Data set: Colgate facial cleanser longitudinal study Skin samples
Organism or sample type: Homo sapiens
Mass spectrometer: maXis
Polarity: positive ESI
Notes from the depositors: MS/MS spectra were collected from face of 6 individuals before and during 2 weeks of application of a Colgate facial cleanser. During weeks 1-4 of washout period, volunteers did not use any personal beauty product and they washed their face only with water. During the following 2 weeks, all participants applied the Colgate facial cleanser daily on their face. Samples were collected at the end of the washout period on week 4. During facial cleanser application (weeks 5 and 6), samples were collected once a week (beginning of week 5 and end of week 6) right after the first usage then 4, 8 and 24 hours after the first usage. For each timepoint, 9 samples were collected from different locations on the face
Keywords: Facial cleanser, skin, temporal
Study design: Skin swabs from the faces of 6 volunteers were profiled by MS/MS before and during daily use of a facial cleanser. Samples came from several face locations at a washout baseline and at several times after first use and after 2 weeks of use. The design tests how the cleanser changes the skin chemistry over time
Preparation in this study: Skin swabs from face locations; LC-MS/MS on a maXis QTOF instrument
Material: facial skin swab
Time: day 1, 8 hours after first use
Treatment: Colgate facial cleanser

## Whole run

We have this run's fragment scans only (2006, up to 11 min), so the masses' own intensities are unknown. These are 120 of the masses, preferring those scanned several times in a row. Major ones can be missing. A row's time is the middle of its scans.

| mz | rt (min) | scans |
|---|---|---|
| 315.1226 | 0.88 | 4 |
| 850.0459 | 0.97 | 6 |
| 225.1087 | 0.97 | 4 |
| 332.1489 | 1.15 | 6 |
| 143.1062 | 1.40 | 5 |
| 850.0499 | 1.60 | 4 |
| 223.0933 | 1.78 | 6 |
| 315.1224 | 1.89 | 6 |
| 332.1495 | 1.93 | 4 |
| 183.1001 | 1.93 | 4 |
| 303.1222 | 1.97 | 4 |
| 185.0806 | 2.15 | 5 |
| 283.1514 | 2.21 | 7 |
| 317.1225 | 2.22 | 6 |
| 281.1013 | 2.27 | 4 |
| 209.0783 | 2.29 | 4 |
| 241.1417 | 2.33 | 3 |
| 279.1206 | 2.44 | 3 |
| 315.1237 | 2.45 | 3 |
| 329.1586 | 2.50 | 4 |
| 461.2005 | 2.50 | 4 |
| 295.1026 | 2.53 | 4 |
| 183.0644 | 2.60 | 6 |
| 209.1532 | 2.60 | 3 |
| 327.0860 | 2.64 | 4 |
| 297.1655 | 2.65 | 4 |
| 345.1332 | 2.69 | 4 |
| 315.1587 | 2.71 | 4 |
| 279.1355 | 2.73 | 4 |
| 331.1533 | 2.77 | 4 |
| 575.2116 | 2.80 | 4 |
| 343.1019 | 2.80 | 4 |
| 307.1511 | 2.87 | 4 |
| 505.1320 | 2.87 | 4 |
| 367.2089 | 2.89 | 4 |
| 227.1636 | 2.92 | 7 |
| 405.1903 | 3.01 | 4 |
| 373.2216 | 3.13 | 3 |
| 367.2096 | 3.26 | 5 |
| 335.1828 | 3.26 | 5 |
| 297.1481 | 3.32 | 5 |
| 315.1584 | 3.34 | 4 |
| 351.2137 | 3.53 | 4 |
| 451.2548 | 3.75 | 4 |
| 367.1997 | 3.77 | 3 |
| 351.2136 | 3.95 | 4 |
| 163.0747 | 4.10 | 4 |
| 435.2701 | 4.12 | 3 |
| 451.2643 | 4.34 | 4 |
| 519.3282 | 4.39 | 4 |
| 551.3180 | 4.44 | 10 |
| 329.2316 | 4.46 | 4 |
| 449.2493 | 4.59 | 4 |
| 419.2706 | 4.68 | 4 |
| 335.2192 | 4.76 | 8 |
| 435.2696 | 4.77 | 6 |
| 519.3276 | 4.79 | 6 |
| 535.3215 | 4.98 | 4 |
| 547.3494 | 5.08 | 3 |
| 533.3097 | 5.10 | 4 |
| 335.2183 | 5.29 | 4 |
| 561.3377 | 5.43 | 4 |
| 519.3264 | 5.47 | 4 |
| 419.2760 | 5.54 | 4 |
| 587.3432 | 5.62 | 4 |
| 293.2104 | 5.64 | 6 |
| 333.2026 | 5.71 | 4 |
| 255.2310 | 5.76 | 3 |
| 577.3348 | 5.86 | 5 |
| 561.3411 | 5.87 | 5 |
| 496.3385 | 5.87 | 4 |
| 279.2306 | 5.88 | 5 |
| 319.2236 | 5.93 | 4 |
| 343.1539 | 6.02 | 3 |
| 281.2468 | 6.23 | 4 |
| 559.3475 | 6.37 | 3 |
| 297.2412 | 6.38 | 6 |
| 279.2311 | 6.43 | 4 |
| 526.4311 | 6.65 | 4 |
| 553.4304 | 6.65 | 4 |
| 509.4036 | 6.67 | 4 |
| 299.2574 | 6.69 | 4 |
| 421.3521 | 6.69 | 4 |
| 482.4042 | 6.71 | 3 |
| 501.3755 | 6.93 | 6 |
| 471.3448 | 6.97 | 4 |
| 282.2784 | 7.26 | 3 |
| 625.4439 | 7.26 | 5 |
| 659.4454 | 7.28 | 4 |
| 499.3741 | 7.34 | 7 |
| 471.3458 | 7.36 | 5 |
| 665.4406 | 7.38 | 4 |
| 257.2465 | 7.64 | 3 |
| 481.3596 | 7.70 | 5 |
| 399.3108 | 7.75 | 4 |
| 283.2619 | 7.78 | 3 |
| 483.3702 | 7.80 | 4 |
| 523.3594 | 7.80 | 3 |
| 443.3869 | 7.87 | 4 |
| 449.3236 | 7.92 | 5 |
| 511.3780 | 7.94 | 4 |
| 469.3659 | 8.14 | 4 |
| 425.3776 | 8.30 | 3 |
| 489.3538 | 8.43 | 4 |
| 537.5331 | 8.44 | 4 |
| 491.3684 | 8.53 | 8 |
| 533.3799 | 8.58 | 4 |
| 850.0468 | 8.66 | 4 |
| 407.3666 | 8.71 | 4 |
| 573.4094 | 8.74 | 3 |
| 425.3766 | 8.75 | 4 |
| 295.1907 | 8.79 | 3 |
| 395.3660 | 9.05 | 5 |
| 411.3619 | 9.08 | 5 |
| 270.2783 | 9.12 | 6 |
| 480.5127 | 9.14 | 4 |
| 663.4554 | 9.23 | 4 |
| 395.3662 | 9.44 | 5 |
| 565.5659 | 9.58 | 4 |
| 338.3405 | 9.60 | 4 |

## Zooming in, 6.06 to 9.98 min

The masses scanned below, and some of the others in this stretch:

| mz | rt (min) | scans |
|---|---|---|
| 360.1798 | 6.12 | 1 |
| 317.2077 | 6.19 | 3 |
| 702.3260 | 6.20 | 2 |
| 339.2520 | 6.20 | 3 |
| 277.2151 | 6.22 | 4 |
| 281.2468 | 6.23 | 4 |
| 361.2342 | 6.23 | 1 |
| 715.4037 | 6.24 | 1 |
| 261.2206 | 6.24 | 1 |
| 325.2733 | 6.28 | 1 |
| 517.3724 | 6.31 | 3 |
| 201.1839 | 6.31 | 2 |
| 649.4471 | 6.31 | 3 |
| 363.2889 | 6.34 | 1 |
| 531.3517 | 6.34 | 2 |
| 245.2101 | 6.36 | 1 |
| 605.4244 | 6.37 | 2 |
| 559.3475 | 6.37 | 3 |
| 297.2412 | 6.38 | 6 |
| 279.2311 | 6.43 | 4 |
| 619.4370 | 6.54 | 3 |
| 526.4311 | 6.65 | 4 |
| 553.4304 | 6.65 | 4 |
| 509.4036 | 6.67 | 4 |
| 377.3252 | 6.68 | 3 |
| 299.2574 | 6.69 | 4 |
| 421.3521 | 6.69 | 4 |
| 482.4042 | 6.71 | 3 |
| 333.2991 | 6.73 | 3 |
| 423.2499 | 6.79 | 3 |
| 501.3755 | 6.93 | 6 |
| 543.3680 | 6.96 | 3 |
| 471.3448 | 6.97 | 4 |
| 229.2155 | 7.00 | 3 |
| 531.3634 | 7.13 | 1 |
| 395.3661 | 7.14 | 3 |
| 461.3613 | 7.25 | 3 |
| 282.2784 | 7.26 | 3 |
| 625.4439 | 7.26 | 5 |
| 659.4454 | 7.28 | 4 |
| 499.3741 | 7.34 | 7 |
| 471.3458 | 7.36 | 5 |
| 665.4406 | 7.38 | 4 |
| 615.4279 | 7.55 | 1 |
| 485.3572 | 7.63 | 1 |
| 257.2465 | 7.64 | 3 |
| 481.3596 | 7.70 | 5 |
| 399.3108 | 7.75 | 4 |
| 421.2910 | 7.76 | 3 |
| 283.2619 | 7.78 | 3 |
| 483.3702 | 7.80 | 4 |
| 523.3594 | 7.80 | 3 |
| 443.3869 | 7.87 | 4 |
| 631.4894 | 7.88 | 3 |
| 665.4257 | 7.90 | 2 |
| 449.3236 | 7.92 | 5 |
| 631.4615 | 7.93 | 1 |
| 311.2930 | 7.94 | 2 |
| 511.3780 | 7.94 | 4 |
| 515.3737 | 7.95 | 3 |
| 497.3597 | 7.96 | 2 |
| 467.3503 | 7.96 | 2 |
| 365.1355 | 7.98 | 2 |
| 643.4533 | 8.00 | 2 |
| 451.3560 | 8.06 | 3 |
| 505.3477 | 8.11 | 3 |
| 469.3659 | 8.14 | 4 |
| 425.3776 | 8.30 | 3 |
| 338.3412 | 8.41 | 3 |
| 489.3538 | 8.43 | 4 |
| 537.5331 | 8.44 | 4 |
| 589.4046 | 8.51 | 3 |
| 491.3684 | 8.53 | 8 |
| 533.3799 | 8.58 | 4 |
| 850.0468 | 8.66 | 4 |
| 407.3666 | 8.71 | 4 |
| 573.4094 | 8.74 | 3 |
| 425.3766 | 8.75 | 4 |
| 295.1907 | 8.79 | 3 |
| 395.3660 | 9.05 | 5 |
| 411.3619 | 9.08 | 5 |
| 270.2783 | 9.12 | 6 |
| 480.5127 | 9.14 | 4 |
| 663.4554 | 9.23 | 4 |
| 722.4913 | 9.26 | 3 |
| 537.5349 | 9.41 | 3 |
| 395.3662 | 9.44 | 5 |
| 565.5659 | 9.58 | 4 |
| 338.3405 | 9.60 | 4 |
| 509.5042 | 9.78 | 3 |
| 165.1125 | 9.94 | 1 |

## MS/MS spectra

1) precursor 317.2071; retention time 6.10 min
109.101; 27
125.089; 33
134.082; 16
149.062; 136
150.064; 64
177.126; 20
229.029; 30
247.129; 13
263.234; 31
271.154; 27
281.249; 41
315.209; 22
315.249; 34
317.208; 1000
Ion formula probably C18H30NaO3+. A better scan would help confirm this.

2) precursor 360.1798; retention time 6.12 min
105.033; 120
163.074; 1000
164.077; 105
Tentatively Di(propylene glycol) dibenzoate, CC(COCC(C)OC(=O)c1ccccc1)OC(=O)c1ccccc1 (C20H22O5, [M+NH4]+). Likely class: Benzene and substituted derivatives.
Structure candidates for C20H22O5 [M+NH4]+, most likely first: 63% Di(propylene glycol) dibenzoate, CC(COCC(C)OC(=O)c1ccccc1)OC(=O)c1ccccc1 | 14% 2-(2-benzoyloxypropoxy)propyl benzoate, CC(COC(=O)c1ccccc1)OCC(C)OC(=O)c1ccccc1 | 6% 2-(1-benzoyloxypropan-2-yloxy)propyl benzoate, CC(COC(=O)c1ccccc1)OC(C)COC(=O)c1ccccc1 | 4% 3-(3-benzoyloxypropoxy)propyl benzoate, O=C(OCCCOCCCOC(=O)c1ccccc1)c1ccccc1 | 13% none of these
Assigned peaks: 105.033 C7H5O+ | 163.074 C10H11O2+

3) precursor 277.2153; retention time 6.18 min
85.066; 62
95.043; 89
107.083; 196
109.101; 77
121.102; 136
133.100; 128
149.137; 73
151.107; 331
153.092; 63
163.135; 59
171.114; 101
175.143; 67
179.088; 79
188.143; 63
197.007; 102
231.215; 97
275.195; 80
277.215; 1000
Ion formula probably C18H29O2+.

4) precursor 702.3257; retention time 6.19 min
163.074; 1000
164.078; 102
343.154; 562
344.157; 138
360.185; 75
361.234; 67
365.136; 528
Appears at about the same time as scan 2, and the two masses fit one molecule, C20H22O5, as [M+NH4]+ there and [2M+NH4]+ here. [2M+NH4]+ of C20H22O5; a weak lead is Di(propylene glycol) dibenzoate, CC(COCC(C)OC(=O)c1ccccc1)OC(=O)c1ccccc1 or something close to it. Another ion of the same compound would help confirm this.
Assigned peaks: 163.074 C10H11O2+ | 343.154 C20H23O5+ | 360.185 C13H30NO10+ | 361.234 C22H33O4+ | 365.136 C22H21O5+

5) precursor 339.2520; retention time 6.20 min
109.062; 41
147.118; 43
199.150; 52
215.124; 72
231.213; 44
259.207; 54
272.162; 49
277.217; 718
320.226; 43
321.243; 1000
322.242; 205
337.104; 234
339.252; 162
Likely formula C20H34O4 ([M+H]+, ion C20H35O4+).
Assigned peaks: 259.207 C18H27O+ | 277.217 C18H29O2+ (loss of C2H6O2) | 321.243 C20H33O3+ (loss of H2O) | 339.252 C20H35O4+ (precursor)

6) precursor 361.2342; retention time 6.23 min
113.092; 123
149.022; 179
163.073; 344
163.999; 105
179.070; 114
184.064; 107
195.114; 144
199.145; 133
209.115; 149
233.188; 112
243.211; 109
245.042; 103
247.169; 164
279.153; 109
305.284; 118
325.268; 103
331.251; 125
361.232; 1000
Comes out with scan 5, and together they fit one molecule, C20H34O4, as [M+H]+ there and [M+Na]+ here. That would make the ion C20H34NaO4+.

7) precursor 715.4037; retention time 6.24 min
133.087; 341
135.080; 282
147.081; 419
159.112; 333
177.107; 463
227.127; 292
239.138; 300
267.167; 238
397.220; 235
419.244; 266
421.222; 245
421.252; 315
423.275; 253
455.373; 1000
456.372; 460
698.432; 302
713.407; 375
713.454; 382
Ion formula probably C40H59O11+.

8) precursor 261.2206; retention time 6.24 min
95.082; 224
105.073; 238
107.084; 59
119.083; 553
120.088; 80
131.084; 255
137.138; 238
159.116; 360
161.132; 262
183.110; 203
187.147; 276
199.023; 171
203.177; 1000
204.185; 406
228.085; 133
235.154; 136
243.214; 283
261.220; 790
Ion formula probably C18H29O+.

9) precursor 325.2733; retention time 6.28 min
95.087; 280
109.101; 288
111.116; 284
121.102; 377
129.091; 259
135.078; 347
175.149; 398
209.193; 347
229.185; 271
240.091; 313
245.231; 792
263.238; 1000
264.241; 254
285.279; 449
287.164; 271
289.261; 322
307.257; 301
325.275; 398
Ion formula probably C20H37O3+. Some main peaks are unassigned, so the spectrum may be mixed.

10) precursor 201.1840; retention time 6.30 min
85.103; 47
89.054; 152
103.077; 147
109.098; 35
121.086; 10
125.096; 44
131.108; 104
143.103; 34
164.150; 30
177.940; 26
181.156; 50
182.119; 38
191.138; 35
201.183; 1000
Likely formula C12H24O2 ([M+H]+, ion C12H25O2+).

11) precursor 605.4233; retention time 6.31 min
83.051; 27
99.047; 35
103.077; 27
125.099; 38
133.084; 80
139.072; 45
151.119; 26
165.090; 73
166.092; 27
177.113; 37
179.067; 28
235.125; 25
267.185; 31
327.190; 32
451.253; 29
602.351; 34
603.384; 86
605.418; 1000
Ion formula probably C30H62NaO10+.

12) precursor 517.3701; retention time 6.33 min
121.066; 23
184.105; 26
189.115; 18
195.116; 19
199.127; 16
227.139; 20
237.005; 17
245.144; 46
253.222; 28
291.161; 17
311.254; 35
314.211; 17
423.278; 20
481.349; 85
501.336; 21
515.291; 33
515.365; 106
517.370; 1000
Ion formula probably C26H54NaO8+. Another ion of the same compound would help confirm this.

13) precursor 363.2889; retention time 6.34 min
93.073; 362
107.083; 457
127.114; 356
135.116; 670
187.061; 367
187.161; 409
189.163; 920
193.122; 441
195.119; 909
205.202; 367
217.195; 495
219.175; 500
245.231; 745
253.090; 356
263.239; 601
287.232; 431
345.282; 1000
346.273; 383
Composition C23H39O3+; not identified further. Some main peaks are unassigned, so the spectrum may be mixed.

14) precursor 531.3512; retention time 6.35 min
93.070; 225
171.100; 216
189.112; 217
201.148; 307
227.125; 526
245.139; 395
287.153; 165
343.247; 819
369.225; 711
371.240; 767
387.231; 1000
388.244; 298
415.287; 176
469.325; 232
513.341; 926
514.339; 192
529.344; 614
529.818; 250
Mass differences fit H2O to 513.341. By mass alone: 93.070 C7H9+. Tentative formulas, best first: C29H47N4O5+, score 0.11.

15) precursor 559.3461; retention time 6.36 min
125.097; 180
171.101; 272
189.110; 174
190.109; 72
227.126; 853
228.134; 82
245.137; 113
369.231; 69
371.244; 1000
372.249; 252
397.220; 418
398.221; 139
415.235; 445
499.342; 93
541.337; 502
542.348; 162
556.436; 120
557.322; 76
Ion formula probably C29H51O10+.
Assigned peaks: 125.097 C8H13O+ | 171.101 C9H15O3+ | 189.110 C9H17O4+ | 227.126 C12H19O4+ | 245.137 C12H21O5+ | 371.244 C20H35O6+ | 397.220 C21H33O7+ | 415.235 C21H35O8+ | 541.337 C29H49O9+ (loss of H2O)

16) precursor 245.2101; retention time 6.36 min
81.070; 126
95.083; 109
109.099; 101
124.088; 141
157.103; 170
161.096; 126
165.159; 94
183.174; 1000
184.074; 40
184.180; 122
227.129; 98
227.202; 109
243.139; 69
Likely formula C14H28O3 ([M+H]+, ion C14H29O3+).
Structure candidates for C14H28O3 [M+H]+, most likely first: 16% hydroxytetradecanoate, CCCCCCCCCCCC(O)CC(=O)O | 10% 2-hydroxyethyl dodecanoate, CCCCCCCCCCCC(=O)OCCO | 3% COCOC1CCCC(C)(C)C1CCC(C)O | 71% none of these
Assigned peaks: 81.070 C6H9+ | 183.174 C12H23O+ (loss of C2H6O2)

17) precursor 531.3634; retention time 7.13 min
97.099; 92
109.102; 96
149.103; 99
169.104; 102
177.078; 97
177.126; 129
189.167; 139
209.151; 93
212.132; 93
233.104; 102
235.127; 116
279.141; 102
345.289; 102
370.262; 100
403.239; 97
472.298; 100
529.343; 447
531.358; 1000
By mass alone: 109.102 C8H13+.

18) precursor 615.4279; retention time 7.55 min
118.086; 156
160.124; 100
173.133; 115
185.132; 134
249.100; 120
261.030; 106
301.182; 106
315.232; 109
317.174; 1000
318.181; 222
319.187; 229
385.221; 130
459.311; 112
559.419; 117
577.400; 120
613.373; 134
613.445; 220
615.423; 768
By mass alone: 173.133 C13H17+, 118.086 C5H12NO2+.

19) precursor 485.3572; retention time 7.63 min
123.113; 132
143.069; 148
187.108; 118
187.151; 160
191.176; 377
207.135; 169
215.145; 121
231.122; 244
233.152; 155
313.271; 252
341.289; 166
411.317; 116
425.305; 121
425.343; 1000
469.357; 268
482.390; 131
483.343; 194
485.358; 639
Ion formula probably C31H49O4+. A better scan would help confirm this.

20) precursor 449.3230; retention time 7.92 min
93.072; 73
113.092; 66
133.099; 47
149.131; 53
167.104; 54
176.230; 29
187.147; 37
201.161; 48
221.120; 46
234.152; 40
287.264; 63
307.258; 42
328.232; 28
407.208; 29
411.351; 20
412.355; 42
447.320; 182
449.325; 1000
Ion formula probably C27H45O5+. A better scan would help confirm this.

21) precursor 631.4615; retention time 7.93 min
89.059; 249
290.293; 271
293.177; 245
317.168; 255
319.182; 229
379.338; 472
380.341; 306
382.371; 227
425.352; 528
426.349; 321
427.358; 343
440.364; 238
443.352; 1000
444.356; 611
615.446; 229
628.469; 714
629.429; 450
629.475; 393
By mass alone: 89.059 C4H9O2+. Commonly read as 89.059 (polyethylene glycol unit), though other structures fit.

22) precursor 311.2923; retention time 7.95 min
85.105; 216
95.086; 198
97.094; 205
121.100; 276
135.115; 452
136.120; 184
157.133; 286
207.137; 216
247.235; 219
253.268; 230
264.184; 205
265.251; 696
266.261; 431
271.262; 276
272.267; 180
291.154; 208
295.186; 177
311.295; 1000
Ion formula probably C20H39O2+. A better scan would help confirm this.

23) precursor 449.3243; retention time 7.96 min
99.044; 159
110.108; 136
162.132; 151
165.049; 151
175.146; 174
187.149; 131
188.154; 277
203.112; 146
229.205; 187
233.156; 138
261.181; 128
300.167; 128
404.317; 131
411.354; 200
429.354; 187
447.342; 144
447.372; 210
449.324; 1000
Ion formula probably C27H45O5+. A better scan would help confirm this.

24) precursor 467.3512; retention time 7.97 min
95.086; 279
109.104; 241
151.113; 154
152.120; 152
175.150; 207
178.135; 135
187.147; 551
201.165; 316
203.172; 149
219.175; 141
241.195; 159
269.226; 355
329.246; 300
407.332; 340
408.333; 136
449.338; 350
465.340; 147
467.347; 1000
Composition C31H47O3+; not identified further.

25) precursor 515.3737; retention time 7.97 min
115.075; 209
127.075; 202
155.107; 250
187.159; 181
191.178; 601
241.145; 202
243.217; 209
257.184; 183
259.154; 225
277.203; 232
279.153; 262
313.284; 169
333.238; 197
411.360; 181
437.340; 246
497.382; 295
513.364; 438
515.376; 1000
Ion formula probably C32H51O5+. A better scan would help confirm this.

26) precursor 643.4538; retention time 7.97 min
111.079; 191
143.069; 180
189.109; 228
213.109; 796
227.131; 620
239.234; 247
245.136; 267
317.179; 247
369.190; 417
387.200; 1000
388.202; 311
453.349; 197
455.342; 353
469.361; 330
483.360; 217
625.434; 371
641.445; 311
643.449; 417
No confident match or formula.

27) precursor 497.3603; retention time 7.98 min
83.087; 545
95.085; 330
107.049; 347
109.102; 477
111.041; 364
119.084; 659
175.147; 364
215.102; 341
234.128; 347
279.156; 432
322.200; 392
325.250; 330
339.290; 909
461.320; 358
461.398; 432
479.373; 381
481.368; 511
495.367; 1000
Composition C30H50NaO4+; not identified further. A better scan would help confirm this.

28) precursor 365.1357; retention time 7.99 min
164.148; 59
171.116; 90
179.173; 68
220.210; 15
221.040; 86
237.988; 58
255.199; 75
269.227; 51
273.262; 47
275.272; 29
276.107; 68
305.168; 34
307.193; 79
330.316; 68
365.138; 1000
Ion formula probably C20H22NaO5+. A better scan would help confirm this.

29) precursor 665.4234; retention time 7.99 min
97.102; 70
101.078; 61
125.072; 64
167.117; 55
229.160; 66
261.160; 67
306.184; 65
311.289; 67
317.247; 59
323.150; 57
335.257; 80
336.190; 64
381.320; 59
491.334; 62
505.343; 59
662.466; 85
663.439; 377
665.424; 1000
By mass alone: 97.102 C7H13+.

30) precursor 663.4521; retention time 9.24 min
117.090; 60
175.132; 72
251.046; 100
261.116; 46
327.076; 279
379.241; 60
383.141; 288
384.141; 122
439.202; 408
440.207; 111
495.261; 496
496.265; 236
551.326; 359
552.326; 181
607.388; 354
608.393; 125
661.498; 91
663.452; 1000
Composition C42H64O4P+; not identified further. Likely class: Organic phosphoric acids and derivatives.
Assigned peaks: 251.046 C12H12O4P+ | 327.076 C18H16O4P+ | 379.241 C22H36O3P+ | 383.141 C22H24O4P+ | 439.202 C26H32O4P+ | 495.261 C30H40O4P+ | 551.326 C34H48O4P+ | 607.388 C38H56O4P+ (loss of C4H8) | 663.452 C42H64O4P+ (precursor)

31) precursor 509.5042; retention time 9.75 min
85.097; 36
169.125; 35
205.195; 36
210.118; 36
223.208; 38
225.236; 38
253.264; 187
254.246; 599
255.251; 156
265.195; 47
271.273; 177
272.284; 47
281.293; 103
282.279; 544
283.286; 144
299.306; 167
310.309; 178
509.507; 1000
Likely formula C32H64N2O2 ([M+H]+, ion C32H65N2O2+). Likely class: Fatty Acyls.
Structure candidates for C32H64N2O2 [M+H]+, most likely first: 50% N-[2-(tetradecanoylamino)ethyl]hexadecanamide, CCCCCCCCCCCCCCCC(=O)NCCNC(=O)CCCCCCCCCCCCC | 50% none of these
Assigned peaks: 205.195 C15H25+ | 253.264 C16H33N2+ | 254.246 C16H32NO+ | 271.273 C16H35N2O+ | 281.293 C18H37N2+ | 282.279 C18H36NO+ | 299.306 C18H39N2O+ | 310.309 C20H40NO+ | 509.507 C32H65N2O2+ (precursor)

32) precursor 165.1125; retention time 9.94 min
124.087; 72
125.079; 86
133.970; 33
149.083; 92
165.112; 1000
Composition C8H13N4+; not identified further.
Assigned peaks: 124.087 C6H10N3+ (loss of C2H3N) | 149.083 C7H9N4+ (loss of CH4) | 165.112 C8H13N4+ (precursor)

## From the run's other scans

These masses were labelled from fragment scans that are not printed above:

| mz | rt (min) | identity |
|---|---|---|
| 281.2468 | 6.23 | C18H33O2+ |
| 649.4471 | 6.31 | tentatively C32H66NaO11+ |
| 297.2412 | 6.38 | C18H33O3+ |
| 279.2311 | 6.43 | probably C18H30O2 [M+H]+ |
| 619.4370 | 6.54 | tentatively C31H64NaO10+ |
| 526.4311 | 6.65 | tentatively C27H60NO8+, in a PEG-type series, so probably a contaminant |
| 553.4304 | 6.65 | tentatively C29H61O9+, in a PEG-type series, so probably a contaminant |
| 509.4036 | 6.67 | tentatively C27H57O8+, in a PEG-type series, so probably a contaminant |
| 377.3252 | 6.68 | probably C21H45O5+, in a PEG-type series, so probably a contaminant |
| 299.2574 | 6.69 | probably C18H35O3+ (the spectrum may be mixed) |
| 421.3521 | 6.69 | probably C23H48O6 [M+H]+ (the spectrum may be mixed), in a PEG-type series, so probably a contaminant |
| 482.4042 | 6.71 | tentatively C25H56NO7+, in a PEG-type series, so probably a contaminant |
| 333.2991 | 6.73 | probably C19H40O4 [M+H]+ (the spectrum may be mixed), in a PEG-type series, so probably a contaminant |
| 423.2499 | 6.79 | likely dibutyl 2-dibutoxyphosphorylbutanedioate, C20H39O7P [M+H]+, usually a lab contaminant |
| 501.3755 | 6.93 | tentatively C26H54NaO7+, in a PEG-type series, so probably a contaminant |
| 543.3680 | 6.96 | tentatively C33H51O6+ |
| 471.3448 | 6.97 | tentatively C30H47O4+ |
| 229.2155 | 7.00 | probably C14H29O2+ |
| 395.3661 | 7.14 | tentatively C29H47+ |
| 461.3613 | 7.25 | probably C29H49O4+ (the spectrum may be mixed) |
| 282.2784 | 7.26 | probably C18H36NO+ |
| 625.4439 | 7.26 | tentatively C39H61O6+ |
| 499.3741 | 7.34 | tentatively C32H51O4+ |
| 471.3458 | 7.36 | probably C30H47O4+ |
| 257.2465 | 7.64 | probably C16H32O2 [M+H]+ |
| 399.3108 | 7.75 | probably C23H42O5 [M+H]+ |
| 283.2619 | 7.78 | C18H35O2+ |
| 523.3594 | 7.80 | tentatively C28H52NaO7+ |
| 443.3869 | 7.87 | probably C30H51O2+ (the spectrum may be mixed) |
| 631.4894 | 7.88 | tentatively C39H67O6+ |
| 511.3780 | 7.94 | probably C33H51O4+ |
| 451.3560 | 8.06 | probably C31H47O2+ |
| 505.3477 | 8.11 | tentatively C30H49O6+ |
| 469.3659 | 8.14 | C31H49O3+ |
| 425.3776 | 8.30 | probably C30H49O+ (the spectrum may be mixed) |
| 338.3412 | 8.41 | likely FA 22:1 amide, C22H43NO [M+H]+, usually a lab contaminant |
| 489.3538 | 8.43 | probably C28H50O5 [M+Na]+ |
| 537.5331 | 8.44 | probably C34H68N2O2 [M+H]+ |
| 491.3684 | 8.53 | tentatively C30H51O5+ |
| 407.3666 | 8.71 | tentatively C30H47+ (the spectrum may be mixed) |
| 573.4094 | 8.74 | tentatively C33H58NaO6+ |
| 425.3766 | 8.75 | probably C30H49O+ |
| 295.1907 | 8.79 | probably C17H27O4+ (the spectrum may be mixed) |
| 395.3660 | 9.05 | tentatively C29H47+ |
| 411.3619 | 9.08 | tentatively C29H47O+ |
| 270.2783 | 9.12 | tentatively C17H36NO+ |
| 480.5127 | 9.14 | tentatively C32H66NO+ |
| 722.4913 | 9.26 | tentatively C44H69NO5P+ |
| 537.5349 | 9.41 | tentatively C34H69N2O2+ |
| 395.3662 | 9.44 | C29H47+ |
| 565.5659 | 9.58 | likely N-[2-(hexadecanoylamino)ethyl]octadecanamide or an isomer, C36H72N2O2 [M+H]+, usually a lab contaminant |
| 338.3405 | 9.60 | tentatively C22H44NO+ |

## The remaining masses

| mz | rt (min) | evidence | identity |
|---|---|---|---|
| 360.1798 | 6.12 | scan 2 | tentatively Di(propylene glycol) dibenzoate, C20H22O5 [M+NH4]+, usually a lab contaminant |
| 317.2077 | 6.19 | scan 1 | tentatively C18H30NaO3+ |
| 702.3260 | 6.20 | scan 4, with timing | probably [2M+NH4]+ of the molecule that gives 360.1798 (tentatively Di(propylene glycol) dibenzoate), usually a lab contaminant |
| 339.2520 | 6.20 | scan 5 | probably C20H34O4 [M+H]+ |
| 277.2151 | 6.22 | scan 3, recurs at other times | tentatively C18H29O2+ (perhaps background, or a peak's tail) |
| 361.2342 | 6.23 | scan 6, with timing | probably [M+Na]+ of the molecule that gives 339.2520 (C20H34O4) |
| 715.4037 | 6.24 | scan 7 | tentatively C40H59O11+ |
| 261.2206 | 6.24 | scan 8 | tentatively C18H29O+ |
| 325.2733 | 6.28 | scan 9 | tentatively C20H37O3+ (the spectrum may be mixed) |
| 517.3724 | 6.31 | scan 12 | tentatively C26H54NaO8+ |
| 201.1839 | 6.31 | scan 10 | probably C12H24O2 [M+H]+ |
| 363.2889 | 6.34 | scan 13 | probably C23H39O3+ (the spectrum may be mixed) |
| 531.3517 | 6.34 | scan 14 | unassigned |
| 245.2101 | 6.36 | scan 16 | probably C14H28O3 [M+H]+ |
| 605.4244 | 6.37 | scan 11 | tentatively C30H62NaO10+ |
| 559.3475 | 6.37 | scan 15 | tentatively C29H51O10+ |
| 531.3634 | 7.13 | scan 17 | unassigned |
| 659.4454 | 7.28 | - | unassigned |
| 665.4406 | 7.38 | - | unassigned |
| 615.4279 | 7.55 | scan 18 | unassigned |
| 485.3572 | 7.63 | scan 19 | tentatively C31H49O4+ |
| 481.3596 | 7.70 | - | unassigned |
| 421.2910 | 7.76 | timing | probably [M+Na]+ of the molecule that gives 399.3108 (C23H42O5) |
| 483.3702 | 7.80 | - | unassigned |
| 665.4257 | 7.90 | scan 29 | unassigned |
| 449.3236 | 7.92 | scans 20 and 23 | tentatively C27H45O5+ |
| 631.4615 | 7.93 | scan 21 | unassigned |
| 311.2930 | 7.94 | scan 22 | tentatively C20H39O2+ |
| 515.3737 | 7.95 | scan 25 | tentatively C32H51O5+ |
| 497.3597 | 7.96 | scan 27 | probably C30H50NaO4+ |
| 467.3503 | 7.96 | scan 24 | probably C31H47O3+ |
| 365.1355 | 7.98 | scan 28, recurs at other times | tentatively C20H22NaO5+ (perhaps background, or a peak's tail) |
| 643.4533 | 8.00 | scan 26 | unassigned |
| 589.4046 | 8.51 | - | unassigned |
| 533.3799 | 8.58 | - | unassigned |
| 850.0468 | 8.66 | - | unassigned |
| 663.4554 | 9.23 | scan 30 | C42H64O4P+ |
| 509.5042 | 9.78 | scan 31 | probably C32H64N2O2 [M+H]+ |
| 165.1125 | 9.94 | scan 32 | C8H13N4+ |

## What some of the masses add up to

- At 6.12 min, 2 masses probably come from one molecule, tentatively Di(propylene glycol) dibenzoate (C20H22O5), usually a lab contaminant: 360.1798 [M+NH4]+ and 702.3260 [2M+NH4]+.
- At 6.20 min, 2 masses probably come from one molecule, C20H34O4: 339.2520 [M+H]+ and 361.2342 [M+Na]+.
- At 7.75 min, 2 masses probably come from one molecule, C23H42O5: 399.3108 [M+H]+ and 421.2910 [M+Na]+.